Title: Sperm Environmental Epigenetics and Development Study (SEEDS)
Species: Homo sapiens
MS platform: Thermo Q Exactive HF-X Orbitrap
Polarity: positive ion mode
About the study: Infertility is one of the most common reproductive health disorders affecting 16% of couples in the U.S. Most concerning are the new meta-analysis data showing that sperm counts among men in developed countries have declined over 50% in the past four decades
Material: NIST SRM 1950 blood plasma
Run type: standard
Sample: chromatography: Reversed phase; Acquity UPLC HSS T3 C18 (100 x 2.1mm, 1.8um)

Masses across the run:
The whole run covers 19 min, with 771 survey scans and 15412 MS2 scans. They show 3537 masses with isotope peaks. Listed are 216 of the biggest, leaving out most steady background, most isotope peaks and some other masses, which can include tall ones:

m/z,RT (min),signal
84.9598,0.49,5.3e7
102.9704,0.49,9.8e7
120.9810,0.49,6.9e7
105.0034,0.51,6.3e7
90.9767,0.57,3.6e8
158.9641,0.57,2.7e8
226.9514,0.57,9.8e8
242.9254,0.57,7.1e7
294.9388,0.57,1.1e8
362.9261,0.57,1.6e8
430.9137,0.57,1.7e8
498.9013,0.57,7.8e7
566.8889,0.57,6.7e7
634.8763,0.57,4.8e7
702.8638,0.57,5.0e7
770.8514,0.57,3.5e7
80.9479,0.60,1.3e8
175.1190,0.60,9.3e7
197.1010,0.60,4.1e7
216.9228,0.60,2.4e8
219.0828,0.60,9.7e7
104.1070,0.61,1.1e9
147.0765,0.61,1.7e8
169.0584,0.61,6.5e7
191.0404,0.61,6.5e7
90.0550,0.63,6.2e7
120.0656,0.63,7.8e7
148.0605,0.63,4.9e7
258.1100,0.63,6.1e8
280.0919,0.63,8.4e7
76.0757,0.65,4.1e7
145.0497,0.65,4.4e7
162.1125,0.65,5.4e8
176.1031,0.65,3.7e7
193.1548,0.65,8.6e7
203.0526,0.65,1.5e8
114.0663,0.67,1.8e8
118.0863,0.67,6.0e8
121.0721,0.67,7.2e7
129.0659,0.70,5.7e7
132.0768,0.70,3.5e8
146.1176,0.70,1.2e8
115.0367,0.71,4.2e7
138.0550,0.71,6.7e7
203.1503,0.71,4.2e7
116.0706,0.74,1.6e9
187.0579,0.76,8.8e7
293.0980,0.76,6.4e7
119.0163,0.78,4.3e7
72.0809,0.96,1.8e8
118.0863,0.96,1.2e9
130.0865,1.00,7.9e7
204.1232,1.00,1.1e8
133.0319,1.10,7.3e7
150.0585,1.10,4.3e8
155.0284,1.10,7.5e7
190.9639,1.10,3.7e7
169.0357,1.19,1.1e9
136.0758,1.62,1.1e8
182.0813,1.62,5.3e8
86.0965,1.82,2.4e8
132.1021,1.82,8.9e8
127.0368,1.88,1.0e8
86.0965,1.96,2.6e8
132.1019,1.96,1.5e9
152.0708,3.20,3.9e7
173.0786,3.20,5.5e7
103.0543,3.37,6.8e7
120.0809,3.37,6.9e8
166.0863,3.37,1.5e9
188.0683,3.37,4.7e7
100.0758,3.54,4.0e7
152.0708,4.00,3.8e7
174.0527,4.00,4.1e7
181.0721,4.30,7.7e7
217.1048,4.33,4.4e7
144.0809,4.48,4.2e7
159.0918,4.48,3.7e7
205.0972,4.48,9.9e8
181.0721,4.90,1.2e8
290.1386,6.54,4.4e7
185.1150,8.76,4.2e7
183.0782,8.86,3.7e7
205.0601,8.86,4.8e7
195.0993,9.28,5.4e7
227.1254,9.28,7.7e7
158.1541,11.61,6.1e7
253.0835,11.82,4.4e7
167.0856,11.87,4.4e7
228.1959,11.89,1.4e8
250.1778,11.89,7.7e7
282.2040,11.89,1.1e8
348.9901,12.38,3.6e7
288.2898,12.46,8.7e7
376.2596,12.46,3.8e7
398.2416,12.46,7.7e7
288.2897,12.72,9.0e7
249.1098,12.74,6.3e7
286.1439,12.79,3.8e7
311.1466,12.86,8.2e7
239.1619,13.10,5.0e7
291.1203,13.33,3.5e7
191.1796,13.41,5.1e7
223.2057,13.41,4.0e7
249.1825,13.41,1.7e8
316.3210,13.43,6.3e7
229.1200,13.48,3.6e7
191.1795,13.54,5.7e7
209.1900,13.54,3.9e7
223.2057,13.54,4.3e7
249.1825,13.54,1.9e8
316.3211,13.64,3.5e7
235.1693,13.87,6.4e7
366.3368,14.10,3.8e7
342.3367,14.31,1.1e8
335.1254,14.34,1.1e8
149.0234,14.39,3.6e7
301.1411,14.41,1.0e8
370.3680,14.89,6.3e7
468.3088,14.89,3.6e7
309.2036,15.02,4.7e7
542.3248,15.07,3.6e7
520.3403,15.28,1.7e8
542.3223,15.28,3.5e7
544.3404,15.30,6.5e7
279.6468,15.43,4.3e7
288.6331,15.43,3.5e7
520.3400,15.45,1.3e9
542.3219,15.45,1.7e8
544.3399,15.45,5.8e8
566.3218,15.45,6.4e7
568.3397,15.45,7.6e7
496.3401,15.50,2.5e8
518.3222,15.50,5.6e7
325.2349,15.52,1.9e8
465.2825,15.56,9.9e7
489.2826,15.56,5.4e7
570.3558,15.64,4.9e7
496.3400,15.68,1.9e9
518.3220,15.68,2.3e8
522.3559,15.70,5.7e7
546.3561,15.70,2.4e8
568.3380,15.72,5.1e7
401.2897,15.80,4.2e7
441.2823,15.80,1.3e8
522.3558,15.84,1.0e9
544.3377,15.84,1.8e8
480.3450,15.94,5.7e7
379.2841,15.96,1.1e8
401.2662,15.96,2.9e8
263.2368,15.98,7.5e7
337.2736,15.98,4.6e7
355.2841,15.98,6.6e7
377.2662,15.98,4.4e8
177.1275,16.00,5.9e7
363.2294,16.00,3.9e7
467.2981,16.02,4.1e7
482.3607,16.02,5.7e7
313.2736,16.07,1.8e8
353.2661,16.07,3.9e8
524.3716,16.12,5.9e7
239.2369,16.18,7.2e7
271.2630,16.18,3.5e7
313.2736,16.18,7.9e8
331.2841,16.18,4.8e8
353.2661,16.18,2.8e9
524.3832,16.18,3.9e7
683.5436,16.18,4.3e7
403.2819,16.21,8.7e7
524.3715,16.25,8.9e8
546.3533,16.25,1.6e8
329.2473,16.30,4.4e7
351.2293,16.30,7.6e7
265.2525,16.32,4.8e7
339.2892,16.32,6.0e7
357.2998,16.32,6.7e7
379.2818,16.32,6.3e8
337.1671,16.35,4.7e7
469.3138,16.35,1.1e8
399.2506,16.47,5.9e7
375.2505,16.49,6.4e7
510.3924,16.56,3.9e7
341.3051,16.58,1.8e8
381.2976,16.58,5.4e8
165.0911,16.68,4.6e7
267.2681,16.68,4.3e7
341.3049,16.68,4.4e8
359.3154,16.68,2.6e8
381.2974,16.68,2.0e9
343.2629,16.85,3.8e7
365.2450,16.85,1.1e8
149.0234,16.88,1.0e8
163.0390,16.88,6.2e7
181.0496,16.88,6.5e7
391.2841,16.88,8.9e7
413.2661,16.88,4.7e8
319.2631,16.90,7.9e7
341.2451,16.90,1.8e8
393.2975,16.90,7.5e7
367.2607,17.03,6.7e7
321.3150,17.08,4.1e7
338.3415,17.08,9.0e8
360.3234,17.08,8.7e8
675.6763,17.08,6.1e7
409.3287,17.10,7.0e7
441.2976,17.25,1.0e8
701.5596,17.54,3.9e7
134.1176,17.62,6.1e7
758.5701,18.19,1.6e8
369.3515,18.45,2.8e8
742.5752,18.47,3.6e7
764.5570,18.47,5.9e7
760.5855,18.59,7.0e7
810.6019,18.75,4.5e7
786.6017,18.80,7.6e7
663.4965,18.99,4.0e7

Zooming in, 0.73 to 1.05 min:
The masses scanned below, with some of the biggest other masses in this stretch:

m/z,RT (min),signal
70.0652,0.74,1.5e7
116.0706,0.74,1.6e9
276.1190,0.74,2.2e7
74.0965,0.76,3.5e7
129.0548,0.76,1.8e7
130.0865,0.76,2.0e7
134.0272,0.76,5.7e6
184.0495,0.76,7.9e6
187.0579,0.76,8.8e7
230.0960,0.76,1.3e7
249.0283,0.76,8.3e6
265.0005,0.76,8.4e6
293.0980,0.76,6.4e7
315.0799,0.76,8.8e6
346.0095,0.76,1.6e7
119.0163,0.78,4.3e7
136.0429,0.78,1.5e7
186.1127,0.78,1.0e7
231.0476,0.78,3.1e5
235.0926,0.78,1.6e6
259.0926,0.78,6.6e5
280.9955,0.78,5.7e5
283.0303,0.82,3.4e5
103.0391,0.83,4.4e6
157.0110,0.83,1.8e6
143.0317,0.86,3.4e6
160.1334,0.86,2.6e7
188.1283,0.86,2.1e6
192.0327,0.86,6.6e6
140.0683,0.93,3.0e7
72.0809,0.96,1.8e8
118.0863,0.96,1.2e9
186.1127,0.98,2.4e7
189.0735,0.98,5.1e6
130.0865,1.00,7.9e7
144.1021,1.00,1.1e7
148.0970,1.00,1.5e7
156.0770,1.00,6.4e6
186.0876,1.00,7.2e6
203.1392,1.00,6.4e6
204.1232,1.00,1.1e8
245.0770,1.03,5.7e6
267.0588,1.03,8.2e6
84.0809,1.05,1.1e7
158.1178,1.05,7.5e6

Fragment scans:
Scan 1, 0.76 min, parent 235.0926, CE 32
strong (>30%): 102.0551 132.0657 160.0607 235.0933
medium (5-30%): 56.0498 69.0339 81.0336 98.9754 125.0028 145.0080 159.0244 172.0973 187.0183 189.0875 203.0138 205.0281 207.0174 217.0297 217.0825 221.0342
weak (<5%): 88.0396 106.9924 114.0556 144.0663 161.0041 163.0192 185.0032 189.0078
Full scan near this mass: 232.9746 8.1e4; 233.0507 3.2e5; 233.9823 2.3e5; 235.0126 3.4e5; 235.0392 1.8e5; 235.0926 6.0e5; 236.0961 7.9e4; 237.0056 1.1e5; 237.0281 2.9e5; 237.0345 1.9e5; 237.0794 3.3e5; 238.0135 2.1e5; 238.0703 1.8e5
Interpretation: Tentatively Ethylenediaminetriacetic acid, O=C(O)CNCCN(CC(=O)O)CC(=O)O (C8H14N2O6, [M+H]+).
Peak assignments:
- m/z 56.0498 C3H6N+
- m/z 69.0339 C4H5O+
- m/z 81.0336 C5H5O+
- m/z 102.0551 C4H8NO2+
- m/z 114.0556 C5H8NO2+
- m/z 132.0657 C5H10NO3+
- m/z 160.0607 C6H10NO4+ (C2H5NO2 lost)
- m/z 189.0875 C7H13N2O4+ (CH2O2 lost)
- m/z 217.0825 C8H13N2O5+ (H2O lost)
- m/z 235.0933 C8H15N2O6+ (precursor)
Chance of each structure for C8H14N2O6 [M+H]+:
- Ethylenediaminetriacetic acid, O=C(O)CNCCN(CC(=O)O)CC(=O)O 66%
- something else 34%

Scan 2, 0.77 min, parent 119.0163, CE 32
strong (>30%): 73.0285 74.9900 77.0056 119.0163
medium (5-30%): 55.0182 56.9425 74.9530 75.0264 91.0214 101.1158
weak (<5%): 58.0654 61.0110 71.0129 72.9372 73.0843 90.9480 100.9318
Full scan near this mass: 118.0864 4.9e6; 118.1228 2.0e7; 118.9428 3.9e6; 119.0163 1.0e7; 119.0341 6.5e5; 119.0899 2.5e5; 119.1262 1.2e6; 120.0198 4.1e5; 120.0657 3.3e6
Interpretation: Ion formula C4H7O2S+; adduct and structure open. Another ion of the same compound would help confirm this.
Peak assignments:
- m/z 55.0182 C3H3O+ (CH4OS lost)
- m/z 61.0110 C2H5S+ (C2H2O2 lost)
- m/z 71.0129 C3H3O2+ (CH4S lost)
- m/z 73.0285 C3H5O2+ (CH2S lost)
- m/z 74.9900 C2H3OS+ (C2H4O lost)
- m/z 75.0264 C3H7S+ (CO2 lost)
- m/z 77.0056 C2H5OS+ (C2H2O lost)
- m/z 91.0214 C3H7OS+ (CO lost)
- m/z 119.0163 C4H7O2S+ (precursor)

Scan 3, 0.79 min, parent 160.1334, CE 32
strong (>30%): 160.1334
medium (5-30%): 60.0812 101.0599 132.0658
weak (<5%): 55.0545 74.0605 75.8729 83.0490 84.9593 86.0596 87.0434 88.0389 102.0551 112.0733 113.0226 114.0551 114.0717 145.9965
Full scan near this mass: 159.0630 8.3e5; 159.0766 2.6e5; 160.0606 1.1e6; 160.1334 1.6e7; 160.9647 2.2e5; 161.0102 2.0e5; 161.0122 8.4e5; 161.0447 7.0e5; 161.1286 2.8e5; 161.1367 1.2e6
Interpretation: Ion formula C8H18NO2+; adduct and structure open.
Peak assignments:
- m/z 55.0545 C4H7+
- m/z 60.0812 C3H10N+
- m/z 74.0605 C3H8NO+ (C5H10O lost)
- m/z 83.0490 C5H7O+
- m/z 86.0596 C4H8NO+ (C4H10O lost)
- m/z 88.0389 C3H6NO2+ (C5H12 lost)
- m/z 101.0599 C5H9O2+ (C3H9N lost)
- m/z 102.0551 C4H8NO2+ (C4H10 lost)
- m/z 160.1334 C8H18NO2+ (precursor)

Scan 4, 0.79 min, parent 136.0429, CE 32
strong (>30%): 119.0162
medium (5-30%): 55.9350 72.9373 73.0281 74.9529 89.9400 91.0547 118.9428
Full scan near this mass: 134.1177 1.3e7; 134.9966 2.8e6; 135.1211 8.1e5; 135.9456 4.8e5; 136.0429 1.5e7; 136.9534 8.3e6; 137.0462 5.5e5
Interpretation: Ion formula C4H10NO2S+; adduct and structure open. Likely class: Carboxylic acids and derivatives.
Peak assignments:
- m/z 73.0281 C3H5O2+ (CH5NS lost)
- m/z 119.0162 C4H7O2S+ (NH3 lost)

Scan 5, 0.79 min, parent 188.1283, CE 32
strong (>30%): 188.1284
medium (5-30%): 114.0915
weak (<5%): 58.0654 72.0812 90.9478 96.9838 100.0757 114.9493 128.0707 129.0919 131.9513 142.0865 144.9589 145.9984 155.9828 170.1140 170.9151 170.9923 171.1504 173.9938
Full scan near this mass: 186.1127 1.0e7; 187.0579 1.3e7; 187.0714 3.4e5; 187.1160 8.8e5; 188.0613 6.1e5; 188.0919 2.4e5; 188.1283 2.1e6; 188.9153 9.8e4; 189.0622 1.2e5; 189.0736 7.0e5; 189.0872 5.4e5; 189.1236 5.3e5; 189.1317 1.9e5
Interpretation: Ion formula C9H18NO3+; adduct and structure open.
Peak assignments:
- m/z 58.0654 C3H8N+
- m/z 72.0812 C4H10N+
- m/z 100.0757 C5H10NO+ (C4H8O2 lost)
- m/z 114.0915 C6H12NO+ (C3H6O2 lost)
- m/z 128.0707 C6H10NO2+ (C3H8O lost)
- m/z 129.0919 C7H13O2+ (C2H5NO lost)
- m/z 142.0865 C7H12NO2+ (C2H6O lost)
- m/z 188.1284 C9H18NO3+ (precursor)

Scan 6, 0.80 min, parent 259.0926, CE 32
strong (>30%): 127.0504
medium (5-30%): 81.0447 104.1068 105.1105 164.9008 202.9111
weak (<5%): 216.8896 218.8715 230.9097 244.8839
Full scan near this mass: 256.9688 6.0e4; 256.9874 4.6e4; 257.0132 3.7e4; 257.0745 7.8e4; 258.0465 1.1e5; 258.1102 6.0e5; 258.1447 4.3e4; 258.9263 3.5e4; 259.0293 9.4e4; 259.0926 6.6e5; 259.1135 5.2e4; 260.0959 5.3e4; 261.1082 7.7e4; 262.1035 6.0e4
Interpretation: Ion formula C10H15N2O6+; adduct and structure open. Likely class: Carboxylic acids and derivatives. A better scan would help confirm this.
Peak assignments:
- m/z 81.0447 C4H5N2+
- m/z 127.0504 C5H7N2O2+

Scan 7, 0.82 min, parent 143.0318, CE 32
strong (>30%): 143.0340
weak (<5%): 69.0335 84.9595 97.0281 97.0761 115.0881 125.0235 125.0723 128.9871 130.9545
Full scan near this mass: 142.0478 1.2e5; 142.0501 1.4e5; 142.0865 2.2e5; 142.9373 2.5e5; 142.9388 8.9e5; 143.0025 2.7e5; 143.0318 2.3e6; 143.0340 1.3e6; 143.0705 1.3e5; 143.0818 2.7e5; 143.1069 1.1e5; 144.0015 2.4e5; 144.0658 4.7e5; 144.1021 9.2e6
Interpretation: C6H7O4+; most likely C6H6O4 as [M+H]+. No structure assigned. The spectrum may be mixed.

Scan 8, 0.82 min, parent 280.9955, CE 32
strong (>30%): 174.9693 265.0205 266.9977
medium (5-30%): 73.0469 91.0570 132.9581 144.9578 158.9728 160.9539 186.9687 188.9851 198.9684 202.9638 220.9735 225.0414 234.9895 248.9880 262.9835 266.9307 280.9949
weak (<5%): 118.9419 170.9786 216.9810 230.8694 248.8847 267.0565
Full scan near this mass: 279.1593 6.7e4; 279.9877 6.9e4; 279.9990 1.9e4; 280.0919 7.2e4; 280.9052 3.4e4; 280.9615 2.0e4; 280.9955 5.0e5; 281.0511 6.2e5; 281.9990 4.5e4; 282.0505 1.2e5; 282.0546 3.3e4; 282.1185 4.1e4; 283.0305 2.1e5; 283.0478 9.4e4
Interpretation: No formula scored well. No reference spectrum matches. The spectrum may be mixed.

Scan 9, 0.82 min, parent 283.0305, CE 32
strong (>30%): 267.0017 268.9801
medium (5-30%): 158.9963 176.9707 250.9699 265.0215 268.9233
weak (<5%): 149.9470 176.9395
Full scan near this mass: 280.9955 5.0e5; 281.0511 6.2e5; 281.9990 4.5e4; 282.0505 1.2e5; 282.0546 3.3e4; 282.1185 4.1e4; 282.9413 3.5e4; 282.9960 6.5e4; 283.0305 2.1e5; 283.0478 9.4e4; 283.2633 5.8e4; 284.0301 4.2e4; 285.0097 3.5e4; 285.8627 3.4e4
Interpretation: Likely inorganic or metal-containing ion. The spectrum may be mixed.

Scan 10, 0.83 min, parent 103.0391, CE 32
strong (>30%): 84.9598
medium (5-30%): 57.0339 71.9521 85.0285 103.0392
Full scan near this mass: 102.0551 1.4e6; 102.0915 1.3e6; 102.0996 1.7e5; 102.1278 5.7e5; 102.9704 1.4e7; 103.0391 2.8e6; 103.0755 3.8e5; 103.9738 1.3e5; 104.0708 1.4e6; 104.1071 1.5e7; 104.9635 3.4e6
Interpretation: C4H7O3+; most likely C4H6O3 as [M+H]+. No structure assigned. Some main peaks are unassigned, so the spectrum may be mixed. The spectrum may be mixed.

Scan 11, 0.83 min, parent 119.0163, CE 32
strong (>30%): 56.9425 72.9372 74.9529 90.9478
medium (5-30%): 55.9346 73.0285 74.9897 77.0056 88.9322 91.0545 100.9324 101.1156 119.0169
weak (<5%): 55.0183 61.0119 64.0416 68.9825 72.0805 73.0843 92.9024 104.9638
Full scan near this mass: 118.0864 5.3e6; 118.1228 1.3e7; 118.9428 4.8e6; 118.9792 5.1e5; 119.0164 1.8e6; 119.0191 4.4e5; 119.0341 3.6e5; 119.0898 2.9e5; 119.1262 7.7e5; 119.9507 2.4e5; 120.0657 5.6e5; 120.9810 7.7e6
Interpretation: Ion formula C4H7O2S+; adduct and structure open. Another ion of the same compound would help confirm this. Some main peaks are unassigned, so the spectrum may be mixed. The spectrum may be mixed.

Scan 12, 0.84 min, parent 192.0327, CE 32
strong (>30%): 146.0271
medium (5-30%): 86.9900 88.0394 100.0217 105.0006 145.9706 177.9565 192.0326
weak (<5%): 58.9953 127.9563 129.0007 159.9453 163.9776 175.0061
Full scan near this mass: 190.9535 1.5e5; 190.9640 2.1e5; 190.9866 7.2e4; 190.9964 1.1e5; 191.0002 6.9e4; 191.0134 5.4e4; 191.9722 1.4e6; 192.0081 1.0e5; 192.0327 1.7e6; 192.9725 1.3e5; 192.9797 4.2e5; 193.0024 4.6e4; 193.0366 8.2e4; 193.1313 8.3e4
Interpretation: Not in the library, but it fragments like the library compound (CC(NC(CS)C(=O)O)C(=O)O) offset by -2.0157 = -H2. That gives C6H9NO4S ([M+H]+). Reads as two fewer hydrogens (one more ring or double bond). The link is tentative.
Peak assignments:
- m/z 58.9953 C2H3S+
- m/z 86.9900 C3H3OS+
- m/z 88.0394 C3H6NO2+
- m/z 100.0217 C4H6NS+ (C2H4O4 lost)
- m/z 105.0006 C3H5O2S+ (C3H5NO2 lost)
- m/z 129.0007 C5H5O2S+ (CH5NO2 lost)
- m/z 146.0271 C5H8NO2S+ (CH2O2 lost)
- m/z 192.0326 C6H10NO4S+ (precursor)

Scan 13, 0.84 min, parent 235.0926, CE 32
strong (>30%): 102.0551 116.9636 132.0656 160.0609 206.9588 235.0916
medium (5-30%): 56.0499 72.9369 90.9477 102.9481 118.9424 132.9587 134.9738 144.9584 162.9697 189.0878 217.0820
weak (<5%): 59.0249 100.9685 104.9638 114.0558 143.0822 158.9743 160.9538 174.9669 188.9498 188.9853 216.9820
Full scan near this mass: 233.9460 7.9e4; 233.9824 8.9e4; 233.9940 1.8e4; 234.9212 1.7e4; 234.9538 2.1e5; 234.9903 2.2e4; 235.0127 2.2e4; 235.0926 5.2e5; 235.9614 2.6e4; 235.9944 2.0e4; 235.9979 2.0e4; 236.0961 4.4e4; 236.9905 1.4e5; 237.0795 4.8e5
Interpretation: Tentatively Ethylenediaminetriacetic acid, O=C(O)CNCCN(CC(=O)O)CC(=O)O (C8H14N2O6, [M+H]+). Likely class: Carboxylic acids and derivatives.
Peak assignments:
- m/z 56.0499 C3H6N+
- m/z 102.0551 C4H8NO2+
- m/z 114.0558 C5H8NO2+
- m/z 132.0656 C5H10NO3+
- m/z 143.0822 C6H11N2O2+ (C2H4O4 lost)
- m/z 160.0609 C6H10NO4+ (C2H5NO2 lost)
- m/z 189.0878 C7H13N2O4+ (CH2O2 lost)
- m/z 217.0820 C8H13N2O5+ (H2O lost)
- m/z 235.0916 C8H15N2O6+ (precursor)
Chance of each structure for C8H14N2O6 [M+H]+:
- Ethylenediaminetriacetic acid, O=C(O)CNCCN(CC(=O)O)CC(=O)O 54%
- something else 46%

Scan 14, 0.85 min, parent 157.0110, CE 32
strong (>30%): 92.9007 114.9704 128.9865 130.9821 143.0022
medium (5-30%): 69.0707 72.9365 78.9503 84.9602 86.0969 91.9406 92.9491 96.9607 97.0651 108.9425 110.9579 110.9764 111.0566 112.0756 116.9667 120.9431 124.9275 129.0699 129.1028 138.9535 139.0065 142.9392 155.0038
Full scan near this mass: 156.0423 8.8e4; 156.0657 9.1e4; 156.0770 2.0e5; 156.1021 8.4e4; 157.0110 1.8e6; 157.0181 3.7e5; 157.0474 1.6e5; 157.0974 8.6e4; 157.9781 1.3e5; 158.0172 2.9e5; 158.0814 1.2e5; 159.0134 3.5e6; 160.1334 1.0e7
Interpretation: Likely inorganic or metal-containing ion.

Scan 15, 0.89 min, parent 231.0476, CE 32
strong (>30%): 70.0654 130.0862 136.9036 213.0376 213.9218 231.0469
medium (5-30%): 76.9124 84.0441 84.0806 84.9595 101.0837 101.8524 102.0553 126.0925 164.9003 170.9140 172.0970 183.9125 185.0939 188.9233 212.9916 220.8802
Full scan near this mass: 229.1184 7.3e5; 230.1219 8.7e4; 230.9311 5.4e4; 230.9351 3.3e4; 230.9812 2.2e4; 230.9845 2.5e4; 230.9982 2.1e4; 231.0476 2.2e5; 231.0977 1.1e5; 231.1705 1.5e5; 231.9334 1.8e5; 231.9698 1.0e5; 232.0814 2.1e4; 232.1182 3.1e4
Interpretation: Mass differences fit H2O to 213.0376. Fragments with one fitting formula: 84.0441 C4H6NO+. No formula scored well. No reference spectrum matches. The spectrum may be mixed.

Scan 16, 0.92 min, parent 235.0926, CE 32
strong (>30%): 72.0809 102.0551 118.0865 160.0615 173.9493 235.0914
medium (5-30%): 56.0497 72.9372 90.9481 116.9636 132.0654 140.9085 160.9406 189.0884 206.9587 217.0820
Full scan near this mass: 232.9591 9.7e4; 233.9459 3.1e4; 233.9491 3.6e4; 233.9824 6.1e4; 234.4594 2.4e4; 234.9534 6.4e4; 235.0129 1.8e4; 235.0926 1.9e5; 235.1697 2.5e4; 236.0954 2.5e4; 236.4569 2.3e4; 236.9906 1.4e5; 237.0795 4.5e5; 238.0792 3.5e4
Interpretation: C8H15N2O6+; most likely C8H14N2O6 as [M+H]+. No structure assigned.
Peak assignments:
- m/z 56.0497 C3H6N+
- m/z 72.0809 C4H10N+
- m/z 102.0551 C4H8NO2+
- m/z 118.0865 C5H12NO2+
- m/z 132.0654 C5H10NO3+
- m/z 160.0615 C6H10NO4+ (C2H5NO2 lost)
- m/z 217.0820 C8H13N2O5+ (H2O lost)
- m/z 235.0914 C8H15N2O6+ (precursor)
Chance of each structure for C8H14N2O6 [M+H]+:
- Ethylenediaminetriacetic acid, O=C(O)CNCCN(CC(=O)O)CC(=O)O 49%
- something else 51%

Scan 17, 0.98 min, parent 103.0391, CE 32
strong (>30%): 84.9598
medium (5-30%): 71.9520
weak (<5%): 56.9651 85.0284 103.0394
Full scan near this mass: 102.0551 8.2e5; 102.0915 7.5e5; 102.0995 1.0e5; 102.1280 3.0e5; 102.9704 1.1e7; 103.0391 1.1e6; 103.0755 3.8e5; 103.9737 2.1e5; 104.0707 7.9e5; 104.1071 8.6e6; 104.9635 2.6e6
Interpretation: Ion formula probably C4H7O3+. Possibly formed in the source. Some main peaks are unassigned, so the spectrum may be mixed. The spectrum may be mixed.

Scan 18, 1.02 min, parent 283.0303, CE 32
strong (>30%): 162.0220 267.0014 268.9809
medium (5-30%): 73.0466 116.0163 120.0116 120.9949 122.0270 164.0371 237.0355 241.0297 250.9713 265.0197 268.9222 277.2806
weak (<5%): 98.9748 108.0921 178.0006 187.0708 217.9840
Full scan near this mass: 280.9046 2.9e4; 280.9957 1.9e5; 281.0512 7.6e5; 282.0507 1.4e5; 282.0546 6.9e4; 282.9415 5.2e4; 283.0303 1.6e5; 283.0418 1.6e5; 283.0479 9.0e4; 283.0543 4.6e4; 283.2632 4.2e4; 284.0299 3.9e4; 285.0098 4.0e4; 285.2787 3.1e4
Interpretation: Likely inorganic or metal-containing ion. A better scan would help confirm this. The spectrum may be mixed.

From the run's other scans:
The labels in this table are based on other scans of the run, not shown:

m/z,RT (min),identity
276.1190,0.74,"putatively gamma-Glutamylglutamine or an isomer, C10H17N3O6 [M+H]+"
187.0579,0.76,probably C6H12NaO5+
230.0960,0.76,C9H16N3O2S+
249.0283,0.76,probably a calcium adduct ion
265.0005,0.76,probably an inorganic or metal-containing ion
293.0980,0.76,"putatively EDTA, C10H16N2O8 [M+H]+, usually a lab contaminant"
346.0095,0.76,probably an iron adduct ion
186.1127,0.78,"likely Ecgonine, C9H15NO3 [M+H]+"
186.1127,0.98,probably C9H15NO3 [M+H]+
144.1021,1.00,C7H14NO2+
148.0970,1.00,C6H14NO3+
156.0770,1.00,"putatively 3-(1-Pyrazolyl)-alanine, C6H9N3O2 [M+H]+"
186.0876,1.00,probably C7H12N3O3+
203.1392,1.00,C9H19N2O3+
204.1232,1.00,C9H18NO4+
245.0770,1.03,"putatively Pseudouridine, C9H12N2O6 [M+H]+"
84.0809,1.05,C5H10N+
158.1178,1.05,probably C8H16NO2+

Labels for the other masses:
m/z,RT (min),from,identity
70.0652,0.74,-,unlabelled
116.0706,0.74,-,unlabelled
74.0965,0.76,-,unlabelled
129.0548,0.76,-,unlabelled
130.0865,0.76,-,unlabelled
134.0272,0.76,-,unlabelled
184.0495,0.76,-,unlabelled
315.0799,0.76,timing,"probably [M+Na]+ of the molecule that gives 293.0980 (putatively EDTA), usually a lab contaminant"
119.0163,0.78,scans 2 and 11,probably C4H7O2S+
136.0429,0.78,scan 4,C4H10NO2S+
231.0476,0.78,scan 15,unlabelled
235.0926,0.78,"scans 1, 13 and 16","tentatively Ethylenediaminetriacetic acid, C8H14N2O6 [M+H]+"
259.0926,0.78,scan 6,probably C10H15N2O6+
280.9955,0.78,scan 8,unlabelled
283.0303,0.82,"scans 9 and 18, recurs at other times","probably an inorganic or metal-containing ion (perhaps background, or a peak's tail)"
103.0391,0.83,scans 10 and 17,probably C4H6O3 [M+H]+ (the spectrum may be mixed)
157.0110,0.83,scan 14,probably an inorganic or metal-containing ion
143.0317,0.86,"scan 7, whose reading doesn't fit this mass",unlabelled
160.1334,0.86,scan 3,C8H18NO2+
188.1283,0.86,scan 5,C9H18NO3+
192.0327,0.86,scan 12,probably C6H9NO4S [M+H]+
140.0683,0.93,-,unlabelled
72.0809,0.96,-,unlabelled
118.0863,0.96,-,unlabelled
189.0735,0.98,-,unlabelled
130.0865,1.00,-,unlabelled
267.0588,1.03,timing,probably [M+Na]+ of the molecule that gives 245.0770 (putatively Pseudouridine)

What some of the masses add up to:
- At 0.76 min, 2 masses probably come from one molecule, putatively EDTA (C10H16N2O8), usually a lab contaminant: 293.0980 [M+H]+ and 315.0799 [M+Na]+.
- At 1.03 min, 2 masses probably come from one molecule, putatively Pseudouridine (C9H12N2O6): 245.0770 [M+H]+ and 267.0588 [M+Na]+.